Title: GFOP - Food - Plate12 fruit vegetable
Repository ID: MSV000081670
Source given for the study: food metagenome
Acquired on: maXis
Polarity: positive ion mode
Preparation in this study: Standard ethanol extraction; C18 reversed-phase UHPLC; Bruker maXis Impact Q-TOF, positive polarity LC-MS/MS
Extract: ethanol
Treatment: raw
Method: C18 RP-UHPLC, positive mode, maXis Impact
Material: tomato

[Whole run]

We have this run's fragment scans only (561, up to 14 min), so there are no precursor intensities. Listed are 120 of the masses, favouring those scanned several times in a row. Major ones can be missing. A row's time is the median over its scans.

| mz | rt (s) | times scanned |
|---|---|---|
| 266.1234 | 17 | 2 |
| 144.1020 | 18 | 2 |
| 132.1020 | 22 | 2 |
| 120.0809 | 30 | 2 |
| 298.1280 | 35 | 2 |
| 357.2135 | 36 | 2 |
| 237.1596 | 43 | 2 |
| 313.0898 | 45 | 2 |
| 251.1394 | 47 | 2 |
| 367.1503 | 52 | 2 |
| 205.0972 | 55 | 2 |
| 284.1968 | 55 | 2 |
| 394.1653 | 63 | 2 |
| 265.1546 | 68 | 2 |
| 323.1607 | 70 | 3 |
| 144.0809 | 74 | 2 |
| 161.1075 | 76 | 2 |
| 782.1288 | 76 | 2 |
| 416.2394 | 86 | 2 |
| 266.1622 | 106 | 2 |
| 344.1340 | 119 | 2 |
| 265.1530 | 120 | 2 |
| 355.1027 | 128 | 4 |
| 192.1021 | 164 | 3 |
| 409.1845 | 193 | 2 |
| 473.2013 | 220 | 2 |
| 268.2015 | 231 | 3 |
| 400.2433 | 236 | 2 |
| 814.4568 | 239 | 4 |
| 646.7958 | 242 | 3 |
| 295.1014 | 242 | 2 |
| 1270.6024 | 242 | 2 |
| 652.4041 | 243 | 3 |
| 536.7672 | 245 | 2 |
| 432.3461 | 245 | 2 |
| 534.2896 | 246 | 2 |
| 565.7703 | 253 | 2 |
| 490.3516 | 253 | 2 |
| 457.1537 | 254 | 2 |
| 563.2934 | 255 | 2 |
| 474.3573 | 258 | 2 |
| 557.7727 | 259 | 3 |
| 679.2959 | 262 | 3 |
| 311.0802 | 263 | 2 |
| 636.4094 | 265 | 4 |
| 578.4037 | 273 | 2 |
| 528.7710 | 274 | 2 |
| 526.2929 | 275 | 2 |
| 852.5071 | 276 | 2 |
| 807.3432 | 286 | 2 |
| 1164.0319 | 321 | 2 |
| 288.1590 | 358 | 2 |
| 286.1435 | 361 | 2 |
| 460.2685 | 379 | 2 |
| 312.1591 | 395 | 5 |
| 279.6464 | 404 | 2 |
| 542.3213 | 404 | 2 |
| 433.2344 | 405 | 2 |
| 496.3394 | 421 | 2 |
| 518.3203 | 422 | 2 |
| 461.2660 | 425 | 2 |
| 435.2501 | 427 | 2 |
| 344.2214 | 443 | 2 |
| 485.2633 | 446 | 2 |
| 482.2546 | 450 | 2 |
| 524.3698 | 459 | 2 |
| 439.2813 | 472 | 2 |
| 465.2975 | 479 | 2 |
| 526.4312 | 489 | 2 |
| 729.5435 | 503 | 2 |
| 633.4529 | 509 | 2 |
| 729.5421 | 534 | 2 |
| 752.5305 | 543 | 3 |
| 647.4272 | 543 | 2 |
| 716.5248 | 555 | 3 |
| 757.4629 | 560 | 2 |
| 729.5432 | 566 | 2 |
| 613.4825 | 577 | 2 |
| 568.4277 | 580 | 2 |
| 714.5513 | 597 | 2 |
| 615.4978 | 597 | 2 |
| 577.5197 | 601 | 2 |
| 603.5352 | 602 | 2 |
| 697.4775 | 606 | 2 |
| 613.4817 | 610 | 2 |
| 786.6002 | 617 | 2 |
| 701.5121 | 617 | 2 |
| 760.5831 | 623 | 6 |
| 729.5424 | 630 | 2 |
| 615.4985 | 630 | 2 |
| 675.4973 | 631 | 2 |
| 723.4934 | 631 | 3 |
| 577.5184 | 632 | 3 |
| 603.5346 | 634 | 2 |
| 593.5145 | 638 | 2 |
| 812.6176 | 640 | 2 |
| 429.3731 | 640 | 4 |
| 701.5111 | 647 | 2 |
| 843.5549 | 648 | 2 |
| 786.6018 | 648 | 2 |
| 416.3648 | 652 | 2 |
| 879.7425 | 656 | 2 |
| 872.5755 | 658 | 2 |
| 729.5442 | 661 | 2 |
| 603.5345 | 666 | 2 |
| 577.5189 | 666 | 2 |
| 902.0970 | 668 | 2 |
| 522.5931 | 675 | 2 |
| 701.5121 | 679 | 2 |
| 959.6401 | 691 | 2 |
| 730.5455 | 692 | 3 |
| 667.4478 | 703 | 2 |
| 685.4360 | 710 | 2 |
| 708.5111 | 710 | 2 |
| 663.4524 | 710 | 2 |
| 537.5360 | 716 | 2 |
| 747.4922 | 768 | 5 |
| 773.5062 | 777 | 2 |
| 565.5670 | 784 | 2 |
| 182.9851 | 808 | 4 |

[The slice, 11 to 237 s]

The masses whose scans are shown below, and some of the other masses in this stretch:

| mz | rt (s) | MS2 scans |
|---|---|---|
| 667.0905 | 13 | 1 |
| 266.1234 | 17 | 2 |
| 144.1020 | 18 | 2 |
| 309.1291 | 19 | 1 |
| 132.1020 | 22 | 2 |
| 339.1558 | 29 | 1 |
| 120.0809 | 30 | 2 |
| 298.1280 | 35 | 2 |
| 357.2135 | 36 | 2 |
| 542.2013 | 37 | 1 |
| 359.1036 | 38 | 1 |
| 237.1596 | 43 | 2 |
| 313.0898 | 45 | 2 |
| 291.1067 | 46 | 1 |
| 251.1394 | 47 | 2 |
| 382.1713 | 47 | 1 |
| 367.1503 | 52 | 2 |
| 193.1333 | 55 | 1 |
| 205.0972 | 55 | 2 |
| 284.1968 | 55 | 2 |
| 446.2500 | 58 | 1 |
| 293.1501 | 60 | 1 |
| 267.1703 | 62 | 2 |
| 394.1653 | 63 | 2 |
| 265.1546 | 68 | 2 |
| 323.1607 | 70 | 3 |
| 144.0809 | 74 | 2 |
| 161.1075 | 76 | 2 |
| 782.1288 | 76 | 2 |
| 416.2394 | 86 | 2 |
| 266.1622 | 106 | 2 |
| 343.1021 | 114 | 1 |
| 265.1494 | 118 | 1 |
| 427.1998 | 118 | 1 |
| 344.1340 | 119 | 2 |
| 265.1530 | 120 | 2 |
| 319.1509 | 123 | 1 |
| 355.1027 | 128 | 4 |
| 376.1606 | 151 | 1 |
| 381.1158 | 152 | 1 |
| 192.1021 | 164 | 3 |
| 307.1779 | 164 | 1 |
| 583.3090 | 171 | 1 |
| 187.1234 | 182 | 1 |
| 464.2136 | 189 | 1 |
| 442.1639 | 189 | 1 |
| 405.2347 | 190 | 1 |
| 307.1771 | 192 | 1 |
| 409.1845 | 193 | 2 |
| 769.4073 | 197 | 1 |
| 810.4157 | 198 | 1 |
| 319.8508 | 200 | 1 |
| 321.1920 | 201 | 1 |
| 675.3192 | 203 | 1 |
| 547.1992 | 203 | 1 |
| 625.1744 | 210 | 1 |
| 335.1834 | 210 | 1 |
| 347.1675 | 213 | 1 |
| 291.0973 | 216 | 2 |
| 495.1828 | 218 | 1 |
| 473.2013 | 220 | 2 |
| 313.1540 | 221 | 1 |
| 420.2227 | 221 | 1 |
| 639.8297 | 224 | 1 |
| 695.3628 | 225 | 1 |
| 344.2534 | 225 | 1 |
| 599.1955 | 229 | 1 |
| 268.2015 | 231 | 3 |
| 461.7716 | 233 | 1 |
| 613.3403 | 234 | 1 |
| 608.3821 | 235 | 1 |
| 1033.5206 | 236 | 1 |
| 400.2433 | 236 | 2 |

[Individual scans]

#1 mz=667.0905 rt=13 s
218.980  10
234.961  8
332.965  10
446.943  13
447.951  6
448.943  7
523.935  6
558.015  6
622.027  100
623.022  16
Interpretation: Likely inorganic or metal-containing ion.

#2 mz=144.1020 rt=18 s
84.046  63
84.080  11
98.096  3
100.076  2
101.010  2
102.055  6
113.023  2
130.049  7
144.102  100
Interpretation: Best ion formula, uncertain: C7H14NO2+. This ion alone may not settle the call.

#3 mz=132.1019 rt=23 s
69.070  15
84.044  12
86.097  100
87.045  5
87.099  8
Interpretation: [M+H]+ of C6H13NO2; a weak lead is Leucine, CC(C)CC(N)C(=O)O or something close to it. Likely class: Carboxylic acids and derivatives.
Peak formulas, by exact mass: 87.045 = C4H7O2+ (C2H7N lost); 86.097 = C5H12N+ (CH2O2 lost); 84.044 = C4H6NO+; 69.070 = C5H9+ (CH5NO2 lost)

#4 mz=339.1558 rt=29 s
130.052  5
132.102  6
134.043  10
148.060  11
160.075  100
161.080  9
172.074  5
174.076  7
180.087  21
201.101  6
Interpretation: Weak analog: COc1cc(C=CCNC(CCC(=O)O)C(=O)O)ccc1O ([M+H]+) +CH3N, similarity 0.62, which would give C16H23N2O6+.

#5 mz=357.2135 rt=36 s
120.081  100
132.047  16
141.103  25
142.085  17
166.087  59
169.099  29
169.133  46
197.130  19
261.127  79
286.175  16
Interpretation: Ion C16H29N4O5+, likely [M+H]+ of C16H28N4O5; structure open. Likely class: Polypeptides.
Peak formulas, by exact mass: 286.175 = C13H24N3O4+ (C3H5NO lost); 169.133 = C9H17N2O+ (C7H12N2O4 lost); 166.087 = C9H12NO2+ (C7H17N3O3 lost); 141.103 = C7H13N2O+; 120.081 = C8H10N+
Ranked candidates for C16H28N4O5 [M+H]+: CC(N)C(=O)N1CCCC1C(=O)NC(C(=O)NC(C)C(=O)O)C(C)C (in silico): 0.13; something else: 0.87

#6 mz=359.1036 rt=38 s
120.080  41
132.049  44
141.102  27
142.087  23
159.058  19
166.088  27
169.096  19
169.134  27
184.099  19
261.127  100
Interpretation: Likely Phosphopantetheine, CC(C)(COP(=O)(O)O)C(O)C(=O)NCCC(=O)NCCS (C11H23N2O7PS, [M+H]+). Likely class: Organic phosphoric acids and derivatives.
Peak formulas, by exact mass: 261.127 = C11H21N2O3S+ (H3PO4 lost); 169.134 = C9H17N2O+ (C2H7O6PS lost); 159.058 = C6H11N2OS+; 142.087 = C7H12NO2+; 141.102 = C7H13N2O+; 120.080 = C8H10N+
Ranked candidates for C11H23N2O7PS [M+H]+: Phosphopantetheine, CC(C)(COP(=O)(O)O)C(O)C(=O)NCCC(=O)NCCS: 0.77; something else: 0.23

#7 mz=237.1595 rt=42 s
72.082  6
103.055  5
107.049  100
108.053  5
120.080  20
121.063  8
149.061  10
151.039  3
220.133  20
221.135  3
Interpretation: Tentatively N-(4-aminobutyl)-3-(4-hydroxyphenyl)propanimidic acid, NCCCCNC(=O)CCc1ccc(O)cc1 (C13H20N2O2, [M+H]+).
Peak formulas, by exact mass: 220.133 = C13H18NO2+ (NH3 lost); 149.061 = C9H9O2+ (C4H12N2 lost); 120.080 = C8H10N+ (C5H11NO2 lost); 107.049 = C7H7O+ (C6H14N2O lost); 103.055 = C8H7+ (C5H14N2O2 lost); 72.082 = C4H10N+ (C9H11NO2 lost)
Ranked candidates for C13H20N2O2 [M+H]+: N-(4-aminobutyl)-3-(4-hydroxyphenyl)propanimidic acid, NCCCCNC(=O)CCc1ccc(O)cc1: 0.62; N-(4-aminobutyl)-3-(2-hydroxyphenyl)propanamide, NCCCCNC(=O)CCc1ccccc1O: 0.03; something else: 0.35

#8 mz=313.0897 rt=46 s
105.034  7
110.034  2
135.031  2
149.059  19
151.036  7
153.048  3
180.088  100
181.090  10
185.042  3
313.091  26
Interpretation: Ion formula C12H18NaO8+; adduct and structure open. This ion alone may not settle the call. Much of the strong signal is not assigned to this ion.

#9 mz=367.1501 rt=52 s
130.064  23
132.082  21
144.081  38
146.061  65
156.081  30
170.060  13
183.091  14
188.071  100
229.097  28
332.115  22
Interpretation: Level 3: C17H22N2O7 | [M+H]+ | 1-beta-D-Glucopyranosyl-L-tryptophan or isomer | NC(Cc1cn(C2OC(CO)C(O)C(O)C2O)c2ccccc12)C(=O)O.
Peak formulas, by exact mass: 229.097 = C13H13N2O2+ (C4H10O5 lost); 188.071 = C11H10NO2+ (C6H13NO5 lost); 183.091 = C12H11N2+ (C5H12O7 lost); 170.060 = C11H8NO+ (C6H15NO6 lost); 156.081 = C11H10N+; 146.061 = C9H8NO+; 144.081 = C10H10N+; 132.082 = C9H10N+

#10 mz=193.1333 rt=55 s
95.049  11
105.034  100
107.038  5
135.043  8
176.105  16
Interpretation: Ion C11H17N2O+, likely [M+H]+ of C11H16N2O; structure open. Likely class: Benzene and substituted derivatives.
Peak formulas, by exact mass: 105.034 = C7H5O+ (C4H12N2 lost); 95.049 = C6H7O+ (C5H10N2 lost)
Ranked candidates for C11H16N2O [M+H]+: Aminobutyl benzamide, NCCCCNC(=O)c1ccccc1: 0.28; something else: 0.72

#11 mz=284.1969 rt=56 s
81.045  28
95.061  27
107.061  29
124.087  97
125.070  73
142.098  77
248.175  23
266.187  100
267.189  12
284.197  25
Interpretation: Ion formula C14H26N3O3+; adduct and structure open.
Peak formulas, by exact mass: 284.197 = C14H26N3O3+ precursor; 266.187 = C14H24N3O2+ (H2O lost); 248.175 = C14H22N3O+ (2 H2O lost); 142.098 = C6H12N3O+ (C8H14O2 lost); 125.070 = C6H9N2O+ (C8H17NO2 lost); 124.087 = C6H10N3+ (C8H16O3 lost); 107.061 = C6H7N2+ (C8H19NO3 lost); 95.061 = C5H7N2+ (C9H19NO3 lost); 81.045 = C4H5N2+

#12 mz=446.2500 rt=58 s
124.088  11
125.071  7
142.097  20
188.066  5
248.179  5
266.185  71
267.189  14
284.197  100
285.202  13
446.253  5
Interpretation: Ion C20H36N3O8+, likely [M+H]+ of C20H35N3O8; structure open.
Peak formulas, by exact mass: 446.253 = C20H36N3O8+ precursor; 284.197 = C14H26N3O3+ (C6H10O5 lost); 266.185 = C14H24N3O2+ (C6H12O6 lost); 188.066 = C6H10N3O4+; 142.097 = C6H12N3O+; 125.071 = C6H9N2O+; 124.088 = C6H10N3+

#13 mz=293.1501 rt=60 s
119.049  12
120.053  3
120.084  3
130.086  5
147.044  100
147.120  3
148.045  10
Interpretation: Ion C15H21N2O4+, likely [M+H]+ of C15H20N2O4; structure open. Likely class: Cinnamic acids and derivatives.
Peak formulas, by exact mass: 147.044 = C9H7O2+ (C6H14N2O2 lost); 130.086 = C6H12NO2+ (C9H9NO2 lost); 119.049 = C8H7O+ (C7H14N2O3 lost)
Ranked candidates for C15H20N2O4 [M+H]+: NC(CCCCNC(=O)C=Cc1ccc(O)cc1)C(=O)O (in silico): 0.14; something else: 0.86

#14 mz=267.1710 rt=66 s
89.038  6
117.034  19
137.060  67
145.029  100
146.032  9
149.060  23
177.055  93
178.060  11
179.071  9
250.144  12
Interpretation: Best ion formula, uncertain: C14H23N2O3+.
Peak formulas, by exact mass: 250.144 = C14H20NO3+ (NH3 lost); 179.071 = C10H11O3+ (C4H12N2 lost); 149.060 = C9H9O2+ (C5H14N2O lost); 145.029 = C9H5O2+; 137.060 = C8H9O2+ (C6H14N2O lost); 117.034 = C8H5O+; 89.038 = C7H5+ (C7H18N2O3 lost)
Ranked candidates: COc1cc(CCC(=O)NCCCCN)ccc1O as [M+H]+: 0.15; COc1cc(C=CC(=O)NCC(C)C)ccc1O as [M+NH4]+: 0.13; N-butyl-3-(4-hydroxy-3-methoxyphenyl)prop-2-enamide, CCCCNC(=O)C=Cc1ccc(O)c(OC)c1 as [M+NH4]+: 0.04; something else: 0.68

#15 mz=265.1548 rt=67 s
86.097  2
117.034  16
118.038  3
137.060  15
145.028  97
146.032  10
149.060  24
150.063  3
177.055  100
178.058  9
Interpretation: [M+H]+, C14H20N2O3, COc1cc(C=CC(=O)NCCCCN)ccc1O, Feruloylputrescine [level 2].
Peak formulas, by exact mass: 177.055 = C10H9O3+ feruloyl acylium; 149.060 = C9H9O2+ (C5H12N2O lost); 145.028 = C9H5O2+; 117.034 = C8H5O+ (C6H16N2O2 lost)

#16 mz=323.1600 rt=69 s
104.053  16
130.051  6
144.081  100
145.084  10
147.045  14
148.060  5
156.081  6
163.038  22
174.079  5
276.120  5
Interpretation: Ion C16H23N2O5+, likely [M+H]+ of C16H22N2O5; structure open.
Peak formulas, by exact mass: 163.038 = C9H7O3+ (C7H16N2O2 lost); 156.081 = C11H10N+ (C5H13NO5 lost); 148.060 = C5H10NO4+ (C11H13NO lost); 147.045 = C9H7O2+ (C7H16N2O3 lost); 144.081 = C10H10N+ (C6H13NO5 lost); 130.051 = C5H8NO3+ (C11H15NO2 lost)
Ranked candidates for C16H22N2O5 [M+H]+: OCC1OC(O)C(NCCc2c[nH]c3ccccc23)C(O)C1O (in silico): 0.09; O=CC(NCCc1c[nH]c2ccccc12)C(O)C(O)C(O)CO (in silico): 0.03; OCC1OC(NCCc2c[nH]c3ccccc23)C(O)C(O)C1O (in silico): 0.03; something else: 0.85

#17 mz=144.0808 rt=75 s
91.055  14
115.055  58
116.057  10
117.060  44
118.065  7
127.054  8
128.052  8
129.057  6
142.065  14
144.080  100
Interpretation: Ion formula C10H10N+; adduct and structure open.
Peak formulas, by exact mass: 144.080 = C10H10N+ precursor; 129.057 = C9H7N+•; 127.054 = C10H7+ (NH3 lost); 115.055 = C9H7+ (CH3N lost); 91.055 = C7H7+ (C3H3N lost)

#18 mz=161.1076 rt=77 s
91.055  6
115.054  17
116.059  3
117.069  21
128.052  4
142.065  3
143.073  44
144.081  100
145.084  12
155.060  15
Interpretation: Ion formula C10H13N2+; adduct and structure open. Likely class: Indoles and derivatives.
Peak formulas, by exact mass: 144.081 = C10H10N+ (NH3 lost); 143.073 = C10H9N+•; 115.054 = C9H7+ (CH6N2 lost)

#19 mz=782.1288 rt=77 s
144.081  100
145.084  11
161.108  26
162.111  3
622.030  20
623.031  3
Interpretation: Fragments with one fitting formula: 161.108 C10H13N2+, 144.081 C10H10N+.

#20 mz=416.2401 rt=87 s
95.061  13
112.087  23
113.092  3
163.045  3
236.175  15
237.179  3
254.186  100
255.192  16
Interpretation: Ion C19H34N3O7+, likely [M+H]+ of C19H33N3O7; structure open.
Peak formulas, by exact mass: 254.186 = C13H24N3O2+ (C6H10O5 lost); 236.175 = C13H22N3O+ (C6H12O6 lost); 112.087 = C5H10N3+; 95.061 = C5H7N2+

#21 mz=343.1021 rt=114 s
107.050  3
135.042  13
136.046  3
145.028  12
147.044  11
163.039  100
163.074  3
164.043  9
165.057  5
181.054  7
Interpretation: [M+H]+ of C15H18O9; a weak lead is Caffeic acid hexoside, O=C(C=Cc1ccc(O)c(O)c1)OC1OC(CO)C(O)C(O)C1O or something close to it. Likely class: Cinnamic acids and derivatives.
Peak formulas, by exact mass: 163.039 = C9H7O3+ (C6H12O6 lost); 147.044 = C9H7O2+ (C6H12O7 lost); 145.028 = C9H5O2+ (C6H14O7 lost)

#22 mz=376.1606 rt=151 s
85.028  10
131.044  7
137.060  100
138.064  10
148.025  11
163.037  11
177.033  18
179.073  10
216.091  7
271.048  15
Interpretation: Fragments with one fitting formula: 85.028 C4H5O2+. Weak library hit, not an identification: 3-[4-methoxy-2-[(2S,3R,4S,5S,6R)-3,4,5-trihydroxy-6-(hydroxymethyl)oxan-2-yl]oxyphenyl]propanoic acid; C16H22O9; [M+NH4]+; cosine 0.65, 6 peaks.

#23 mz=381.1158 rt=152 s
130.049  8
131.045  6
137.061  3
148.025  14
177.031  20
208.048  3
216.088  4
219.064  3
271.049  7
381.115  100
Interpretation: Mass differences fit C6H10O5 to 219.064. Fragments with one fitting formula: 130.049 C5H8NO3+.

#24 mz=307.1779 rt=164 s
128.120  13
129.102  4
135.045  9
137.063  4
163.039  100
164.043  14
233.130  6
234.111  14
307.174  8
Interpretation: Ion C15H23N4O3+, likely [M+H]+ of C15H22N4O3; structure open. Likely class: Cinnamic acids and derivatives.
Peak formulas, by exact mass: 307.174 = C15H23N4O3+ precursor; 234.111 = C11H14N4O2+•; 163.039 = C9H7O3+ (C6H16N4 lost); 129.102 = C6H13N2O+ (C9H10N2O2 lost)
Ranked candidates for C15H22N4O3 [M+H]+: CNC(=N)NCCCCNC(=O)C=Cc1ccc(O)c(O)c1 (in silico): 0.12; CN(CCCCNC(=O)C=Cc1ccc(O)c(O)c1)C(=N)N (in silico): 0.05; something else: 0.83

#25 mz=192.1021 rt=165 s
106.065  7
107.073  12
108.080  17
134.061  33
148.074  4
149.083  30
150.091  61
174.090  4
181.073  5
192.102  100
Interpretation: Ion formula C11H14NO2+; adduct and structure open. Likely class: Pyridines and derivatives.
Peak formulas, by exact mass: 192.102 = C11H14NO2+ precursor; 174.090 = C11H12NO+ (H2O lost); 150.091 = C9H12NO+ (C2H2O lost); 149.083 = C9H11NO+•; 134.061 = C8H8NO+ (C3H6O lost); 108.080 = C7H10N+ (C4H4O2 lost); 107.073 = C7H9N+•; 106.065 = C7H8N+ (C4H6O2 lost)

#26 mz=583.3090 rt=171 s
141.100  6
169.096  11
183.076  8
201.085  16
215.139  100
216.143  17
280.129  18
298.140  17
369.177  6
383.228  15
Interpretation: Ion C26H43N6O9+, likely [M+H]+ of C26H42N6O9; structure open. Likely class: Polypeptides.
Peak formulas, by exact mass: 369.177 = C16H25N4O6+; 298.140 = C13H20N3O5+; 280.129 = C13H18N3O4+; 215.139 = C10H19N2O3+; 201.085 = C6H11N5O3+•; 183.076 = C8H11N2O3+

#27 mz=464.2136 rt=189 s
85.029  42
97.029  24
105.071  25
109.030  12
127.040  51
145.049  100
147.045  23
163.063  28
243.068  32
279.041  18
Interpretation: Ion formula C20H34NO11+; adduct and structure open. Likely class: Organooxygen compounds.
Peak formulas, by exact mass: 243.068 = C17H9NO+•; 163.063 = C9H9NO2+•; 145.049 = C6H9O4+; 127.040 = C6H7O3+; 85.029 = C4H5O2+

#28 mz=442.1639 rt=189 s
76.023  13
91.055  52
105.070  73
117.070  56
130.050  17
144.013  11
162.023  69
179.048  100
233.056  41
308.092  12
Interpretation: Ion C19H28N3O7S+, likely [M+H]+ of C19H27N3O7S; structure open.
Peak formulas, by exact mass: 233.056 = C11H9N2O4+; 162.023 = C5H8NO3S+; 130.050 = C5H8NO3+; 117.070 = C9H9+; 105.070 = C8H9+; 91.055 = C7H7+
Ranked candidates for C19H27N3O7S [M+H]+: NC(CCC(=O)NC(CSC(CCO)c1ccccc1)C(=O)NCC(=O)O)C(=O)O (in silico): 0.20; something else: 0.80

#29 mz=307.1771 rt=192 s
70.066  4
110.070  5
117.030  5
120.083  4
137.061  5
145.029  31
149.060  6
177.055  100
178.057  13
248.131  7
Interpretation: [M+H]+ of C15H22N4O3. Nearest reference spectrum Feruloyl agmatine, COc1cc(C=CC(=O)NCCCCN=C(N)N)ccc1O; the fit is partial, so an isomer is as likely.
Peak formulas, by exact mass: 177.055 = C10H9O3+ (C5H14N4 lost); 149.060 = C9H9O2+ (C6H14N4O lost); 145.029 = C9H5O2+ (C6H18N4O lost); 117.030 = C3H5N2O3+ (C12H18N2 lost)

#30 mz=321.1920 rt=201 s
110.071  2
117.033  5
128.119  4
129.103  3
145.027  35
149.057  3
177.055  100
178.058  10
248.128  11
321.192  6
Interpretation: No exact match. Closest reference: Feruloyl agmatine, COc1cc(C=CC(=O)NCCCCN=C(N)N)ccc1O ([M+H]+ 307.1765), shifted by +14.0157 (+CH2). 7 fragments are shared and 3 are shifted. That gives C16H24N4O3 ([M+H]+). Most simply one more CH2 (methylated form or homolog), position undetermined. The scaffold is a hypothesis.
Peak formulas, by exact mass: 321.192 = C16H25N4O3+ precursor; 248.128 = C14H18NO3+ (C2H7N3 lost); 177.055 = C10H9O3+ (C6H16N4 lost); 145.027 = C9H5O2+ (C7H20N4O lost); 129.103 = C6H13N2O+ (C10H12N2O2 lost); 128.119 = C6H14N3+ (C10H11NO3 lost); 117.033 = C8H5O+

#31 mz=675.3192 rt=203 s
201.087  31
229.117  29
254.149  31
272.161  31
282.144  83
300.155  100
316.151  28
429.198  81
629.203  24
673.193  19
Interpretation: Ion C28H47N6O13+, likely [M+H]+ of C28H46N6O13; structure open. Likely class: Carboxylic acids and derivatives.
Peak formulas, by exact mass: 316.151 = C13H22N3O6+; 300.155 = C13H22N3O5+; 282.144 = C13H20N3O4+; 272.161 = C12H22N3O4+; 201.087 = C8H13N2O4+
Ranked candidates for C28H46N6O13 [M+H]+: CC(=O)NC(C)C(=O)NC(CO)C(=O)NC(C(=O)NC(CCC(=O)O)C(=O)NC(C(=O)NC(CCC(=O)O)C(=O)O)C(C)C)C(C)C (in silico): 0.15; something else: 0.85

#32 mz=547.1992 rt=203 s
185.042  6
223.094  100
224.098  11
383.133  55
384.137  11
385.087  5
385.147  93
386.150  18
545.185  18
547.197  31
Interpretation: Ion C22H36NaO14+, likely [M+Na]+ of C22H36O14; structure open.
Peak formulas, by exact mass: 547.197 = C22H36NaO14+ precursor; 385.147 = C16H26NaO9+ (C6H10O5 lost); 383.133 = C16H24NaO9+ (C6H12O5 lost); 223.094 = C10H16NaO4+; 185.042 = C6H10NaO5+

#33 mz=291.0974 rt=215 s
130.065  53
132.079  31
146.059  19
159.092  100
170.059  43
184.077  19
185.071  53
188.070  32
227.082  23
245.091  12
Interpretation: Tentatively Malonyltryptophan, O=C(O)CC(=O)NC(Cc1c[nH]c2ccccc12)C(=O)O (C14H14N2O5, [M+H]+). Likely class: Carboxylic acids and derivatives.
Peak formulas, by exact mass: 245.091 = C13H13N2O3+ (CH2O2 lost); 227.082 = C13H11N2O2+ (CH2O2 + H2O lost); 188.070 = C11H10NO2+ (C3H5NO3 lost); 185.071 = C11H9N2O+ (C3H6O4 lost); 170.059 = C11H8NO+ (C3H7NO4 lost); 159.092 = C10H11N2+ (C4H4O5 lost); 146.059 = C9H8NO+ (C5H7NO4 lost); 130.065 = C9H8N+ (C5H7NO5 lost)
Ranked candidates for C14H14N2O5 [M+H]+: Malonyltryptophan, O=C(O)CC(=O)NC(Cc1c[nH]c2ccccc12)C(=O)O: 0.66; something else: 0.34

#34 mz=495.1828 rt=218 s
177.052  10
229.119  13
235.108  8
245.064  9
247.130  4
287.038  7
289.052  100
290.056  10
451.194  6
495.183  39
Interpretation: Ion C22H32NaO11+, likely [M+Na]+ of C22H32O11; structure open.
Peak formulas, by exact mass: 495.183 = C22H32NaO11+ precursor; 451.194 = C21H32NaO9+ (CO2 lost); 289.052 = C9H14NaO9+; 229.119 = C13H18NaO2+; 177.052 = C8H10NaO3+

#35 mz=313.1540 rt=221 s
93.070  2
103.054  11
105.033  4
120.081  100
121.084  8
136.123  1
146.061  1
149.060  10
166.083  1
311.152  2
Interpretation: [M+H]+ of C18H20N2O3; a weak lead is Phe-Phe, NC(Cc1ccccc1)C(=O)NC(Cc1ccccc1)C(=O)O or something close to it. Likely class: Carboxylic acids and derivatives.
Peak formulas, by exact mass: 149.060 = C9H9O2+ (C9H12N2O lost); 120.081 = C8H10N+ (C10H11NO3 lost); 105.033 = C7H5O+; 103.054 = C8H7+

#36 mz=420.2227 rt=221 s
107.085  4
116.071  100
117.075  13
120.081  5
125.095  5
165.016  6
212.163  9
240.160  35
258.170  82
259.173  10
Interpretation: Ion C19H34NO9+, likely [M+H]+ of C19H33NO9; structure open. Likely class: Fatty Acyls.
Peak formulas, by exact mass: 258.170 = C13H24NO4+ (C6H10O5 lost); 240.160 = C13H22NO3+ (C6H12O6 lost); 125.095 = C8H13O+; 120.081 = C8H10N+; 116.071 = C5H10NO2+; 107.085 = C8H11+

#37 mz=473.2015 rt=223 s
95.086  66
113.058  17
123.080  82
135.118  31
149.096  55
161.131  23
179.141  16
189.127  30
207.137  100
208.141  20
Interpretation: Elutes with scan 34, and the two masses fit one molecule, C22H32O11, as [M+Na]+ there and [M+H]+ here. So this ion is probably C22H33O11+.
Peak formulas, by exact mass: 207.137 = C13H19O2+; 189.127 = C13H17O+; 149.096 = C10H13O+; 123.080 = C8H11O+; 95.086 = C7H11+

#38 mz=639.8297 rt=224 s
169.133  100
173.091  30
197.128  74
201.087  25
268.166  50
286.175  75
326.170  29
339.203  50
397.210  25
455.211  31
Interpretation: Fragments with one fitting formula: 173.091 C7H13N2O3+.

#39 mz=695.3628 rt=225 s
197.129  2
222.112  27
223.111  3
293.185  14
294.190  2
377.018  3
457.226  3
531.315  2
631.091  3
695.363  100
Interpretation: Ion C37H51N4O9+, likely [M+H]+ of C37H50N4O9; structure open. Likely class: Phenols.
Peak formulas, by exact mass: 695.363 = C37H51N4O9+ precursor; 293.185 = C16H25N2O3+; 222.112 = C12H16NO3+; 197.129 = C10H17N2O2+
Ranked candidates for C37H50N4O9 [M+H]+: NCCCN(CCCCN(CCCNC(=O)CCc1ccc(O)c(O)c1)C(=O)CCc1ccc(O)c(O)c1)C(=O)CCc1ccc(O)c(O)c1: 0.19; O=C(CCc1ccc(O)c(O)c1)NCCCNCCCCN(CCCNC(=O)CCc1ccc(O)c(O)c1)C(=O)CCc1ccc(O)c(O)c1 (in silico): 0.19; something else: 0.62

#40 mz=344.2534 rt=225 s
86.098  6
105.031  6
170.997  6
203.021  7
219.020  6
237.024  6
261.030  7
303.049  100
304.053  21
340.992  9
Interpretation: Best ion formula, uncertain: C17H34N3O4+. A better scan would help confirm this. Much of the strong signal is not assigned to this ion.

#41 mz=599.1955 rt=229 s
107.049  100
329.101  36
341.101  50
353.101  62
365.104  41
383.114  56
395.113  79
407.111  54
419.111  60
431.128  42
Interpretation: Likely Phloretin + C-Hex, C-Hex, O=C(CCc1ccc(O)cc1)c1c(O)c(C2OC(CO)C(O)C(O)C2O)c(O)c(C2OC(CO)C(O)C(O)C2O)c1O (C27H34O15, [M+H]+).

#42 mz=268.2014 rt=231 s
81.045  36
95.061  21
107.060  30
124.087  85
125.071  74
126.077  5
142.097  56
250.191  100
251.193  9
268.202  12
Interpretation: Tentatively CCCCCCCC(=O)NC(CO)Cc1cnc[nH]1 (C14H25N3O2, [M+H]+). Likely class: Fatty Acyls.
Peak formulas, by exact mass: 268.202 = C14H26N3O2+ precursor; 250.191 = C14H24N3O+ (H2O lost); 142.097 = C6H12N3O+ (C8H14O lost); 125.071 = C6H9N2O+ (C8H17NO lost); 124.087 = C6H10N3+ (C8H16O2 lost); 107.060 = C6H7N2+ (C8H19NO2 lost); 95.061 = C5H7N2+ (C9H19NO2 lost); 81.045 = C4H5N2+ (C10H21NO2 lost)
Ranked candidates for C14H25N3O2 [M+H]+: CCCCCCCC(=O)NC(CO)Cc1cnc[nH]1: 0.64; something else: 0.36

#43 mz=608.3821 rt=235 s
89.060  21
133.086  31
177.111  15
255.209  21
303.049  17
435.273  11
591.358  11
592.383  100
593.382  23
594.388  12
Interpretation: Ion formula C26H58NO14+; adduct and structure open. A better scan would help confirm this. Much of the strong signal is not assigned to this ion.

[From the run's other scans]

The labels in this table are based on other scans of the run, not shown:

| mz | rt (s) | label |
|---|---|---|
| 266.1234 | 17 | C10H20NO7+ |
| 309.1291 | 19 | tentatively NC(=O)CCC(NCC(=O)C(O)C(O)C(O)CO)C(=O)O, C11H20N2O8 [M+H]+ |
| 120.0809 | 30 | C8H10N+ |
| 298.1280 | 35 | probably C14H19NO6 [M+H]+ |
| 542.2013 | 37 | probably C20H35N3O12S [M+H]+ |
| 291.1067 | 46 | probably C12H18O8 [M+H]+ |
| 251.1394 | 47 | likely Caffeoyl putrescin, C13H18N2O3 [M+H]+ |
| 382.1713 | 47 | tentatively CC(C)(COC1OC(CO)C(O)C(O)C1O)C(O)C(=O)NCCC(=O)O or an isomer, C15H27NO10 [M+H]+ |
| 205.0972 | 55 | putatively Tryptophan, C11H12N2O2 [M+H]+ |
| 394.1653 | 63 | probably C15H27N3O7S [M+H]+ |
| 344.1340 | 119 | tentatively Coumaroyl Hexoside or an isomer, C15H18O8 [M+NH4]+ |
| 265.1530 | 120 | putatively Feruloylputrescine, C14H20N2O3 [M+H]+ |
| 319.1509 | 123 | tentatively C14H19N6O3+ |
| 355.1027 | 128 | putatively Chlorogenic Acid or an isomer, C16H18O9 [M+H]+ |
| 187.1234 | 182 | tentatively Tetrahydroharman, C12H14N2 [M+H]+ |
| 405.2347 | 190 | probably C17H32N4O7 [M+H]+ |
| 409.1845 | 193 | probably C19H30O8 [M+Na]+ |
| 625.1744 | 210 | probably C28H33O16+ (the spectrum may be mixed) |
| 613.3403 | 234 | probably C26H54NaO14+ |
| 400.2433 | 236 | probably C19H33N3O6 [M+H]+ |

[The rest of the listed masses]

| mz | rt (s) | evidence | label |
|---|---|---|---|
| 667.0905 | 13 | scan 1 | probably an inorganic or metal-containing ion |
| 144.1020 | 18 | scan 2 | tentatively C7H14NO2+ |
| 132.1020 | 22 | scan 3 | tentatively Leucine or an isomer, C6H13NO2 [M+H]+ |
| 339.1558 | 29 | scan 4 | unassigned |
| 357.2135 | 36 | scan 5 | probably C16H28N4O5 [M+H]+ |
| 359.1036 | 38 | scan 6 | likely Phosphopantetheine, C11H23N2O7PS [M+H]+ |
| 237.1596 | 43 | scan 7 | tentatively N-(4-aminobutyl)-3-(4-hydroxyphenyl)propanimidic acid, C13H20N2O2 [M+H]+ |
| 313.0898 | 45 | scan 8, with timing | probably [M+Na]+ of the molecule that gives 291.1067 (C12H18O8) |
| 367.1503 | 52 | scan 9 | tentatively 1-beta-D-Glucopyranosyl-L-tryptophan or an isomer, C17H22N2O7 [M+H]+ |
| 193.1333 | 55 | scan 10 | probably C11H16N2O [M+H]+ |
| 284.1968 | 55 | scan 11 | C14H26N3O3+ |
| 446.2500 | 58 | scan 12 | probably C20H35N3O8 [M+H]+ |
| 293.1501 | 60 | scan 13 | probably C15H20N2O4 [M+H]+ |
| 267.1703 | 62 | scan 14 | tentatively C14H23N2O3+ |
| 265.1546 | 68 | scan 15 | putatively Feruloylputrescine, C14H20N2O3 [M+H]+ |
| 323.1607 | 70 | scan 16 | probably C16H22N2O5 [M+H]+ |
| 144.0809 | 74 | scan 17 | C10H10N+ |
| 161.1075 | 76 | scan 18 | C10H13N2+ |
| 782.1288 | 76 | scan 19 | unassigned |
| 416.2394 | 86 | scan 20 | probably C19H33N3O7 [M+H]+ |
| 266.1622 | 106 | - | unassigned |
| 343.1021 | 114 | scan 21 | tentatively Caffeic acid hexoside or an isomer, C15H18O9 [M+H]+ |
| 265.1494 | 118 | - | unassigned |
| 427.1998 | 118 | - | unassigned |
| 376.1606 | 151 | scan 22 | unassigned |
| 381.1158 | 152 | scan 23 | unassigned |
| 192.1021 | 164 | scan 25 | C11H14NO2+ |
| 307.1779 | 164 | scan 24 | probably C15H22N4O3 [M+H]+ |
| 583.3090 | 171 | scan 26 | probably C26H42N6O9 [M+H]+ |
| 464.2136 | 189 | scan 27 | C20H34NO11+ |
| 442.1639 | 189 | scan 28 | probably C19H27N3O7S [M+H]+ |
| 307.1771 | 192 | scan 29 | tentatively Feruloyl agmatine or an isomer, C15H22N4O3 [M+H]+ |
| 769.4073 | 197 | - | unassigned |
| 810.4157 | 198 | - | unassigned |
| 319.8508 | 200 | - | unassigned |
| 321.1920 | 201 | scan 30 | probably C16H24N4O3 [M+H]+ |
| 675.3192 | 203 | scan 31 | probably C28H46N6O13 [M+H]+ |
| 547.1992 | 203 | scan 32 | probably C22H36O14 [M+Na]+ |
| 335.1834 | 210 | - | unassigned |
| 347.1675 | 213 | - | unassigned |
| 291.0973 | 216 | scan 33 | tentatively Malonyltryptophan, C14H14N2O5 [M+H]+ |
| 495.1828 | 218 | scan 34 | probably C22H32O11 [M+Na]+ |
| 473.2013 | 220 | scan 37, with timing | probably [M+H]+ of the molecule that gives 495.1828 (C22H32O11) |
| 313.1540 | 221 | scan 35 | tentatively Phe-Phe or an isomer, C18H20N2O3 [M+H]+ |
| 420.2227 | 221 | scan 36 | probably C19H33NO9 [M+H]+ |
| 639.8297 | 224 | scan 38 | unassigned |
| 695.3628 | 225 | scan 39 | probably C37H50N4O9 [M+H]+ |
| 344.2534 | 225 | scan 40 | tentatively C17H34N3O4+ (the spectrum may be mixed) |
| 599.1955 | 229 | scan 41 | likely Phloretin + C-Hex, C-Hex, C27H34O15 [M+H]+ |
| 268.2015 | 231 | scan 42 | tentatively CCCCCCCC(=O)NC(CO)Cc1cnc[nH]1, C14H25N3O2 [M+H]+ |
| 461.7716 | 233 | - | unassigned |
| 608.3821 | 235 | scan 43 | probably C26H58NO14+ (the spectrum may be mixed) |
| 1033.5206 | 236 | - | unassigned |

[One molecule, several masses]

- At 46 s, 2 masses probably come from one molecule, C12H18O8: 291.1067 [M+H]+ and 313.0898 [M+Na]+.
- At 218 s, 2 masses probably come from one molecule, C22H32O11: 495.1828 [M+Na]+ and 473.2013 [M+H]+.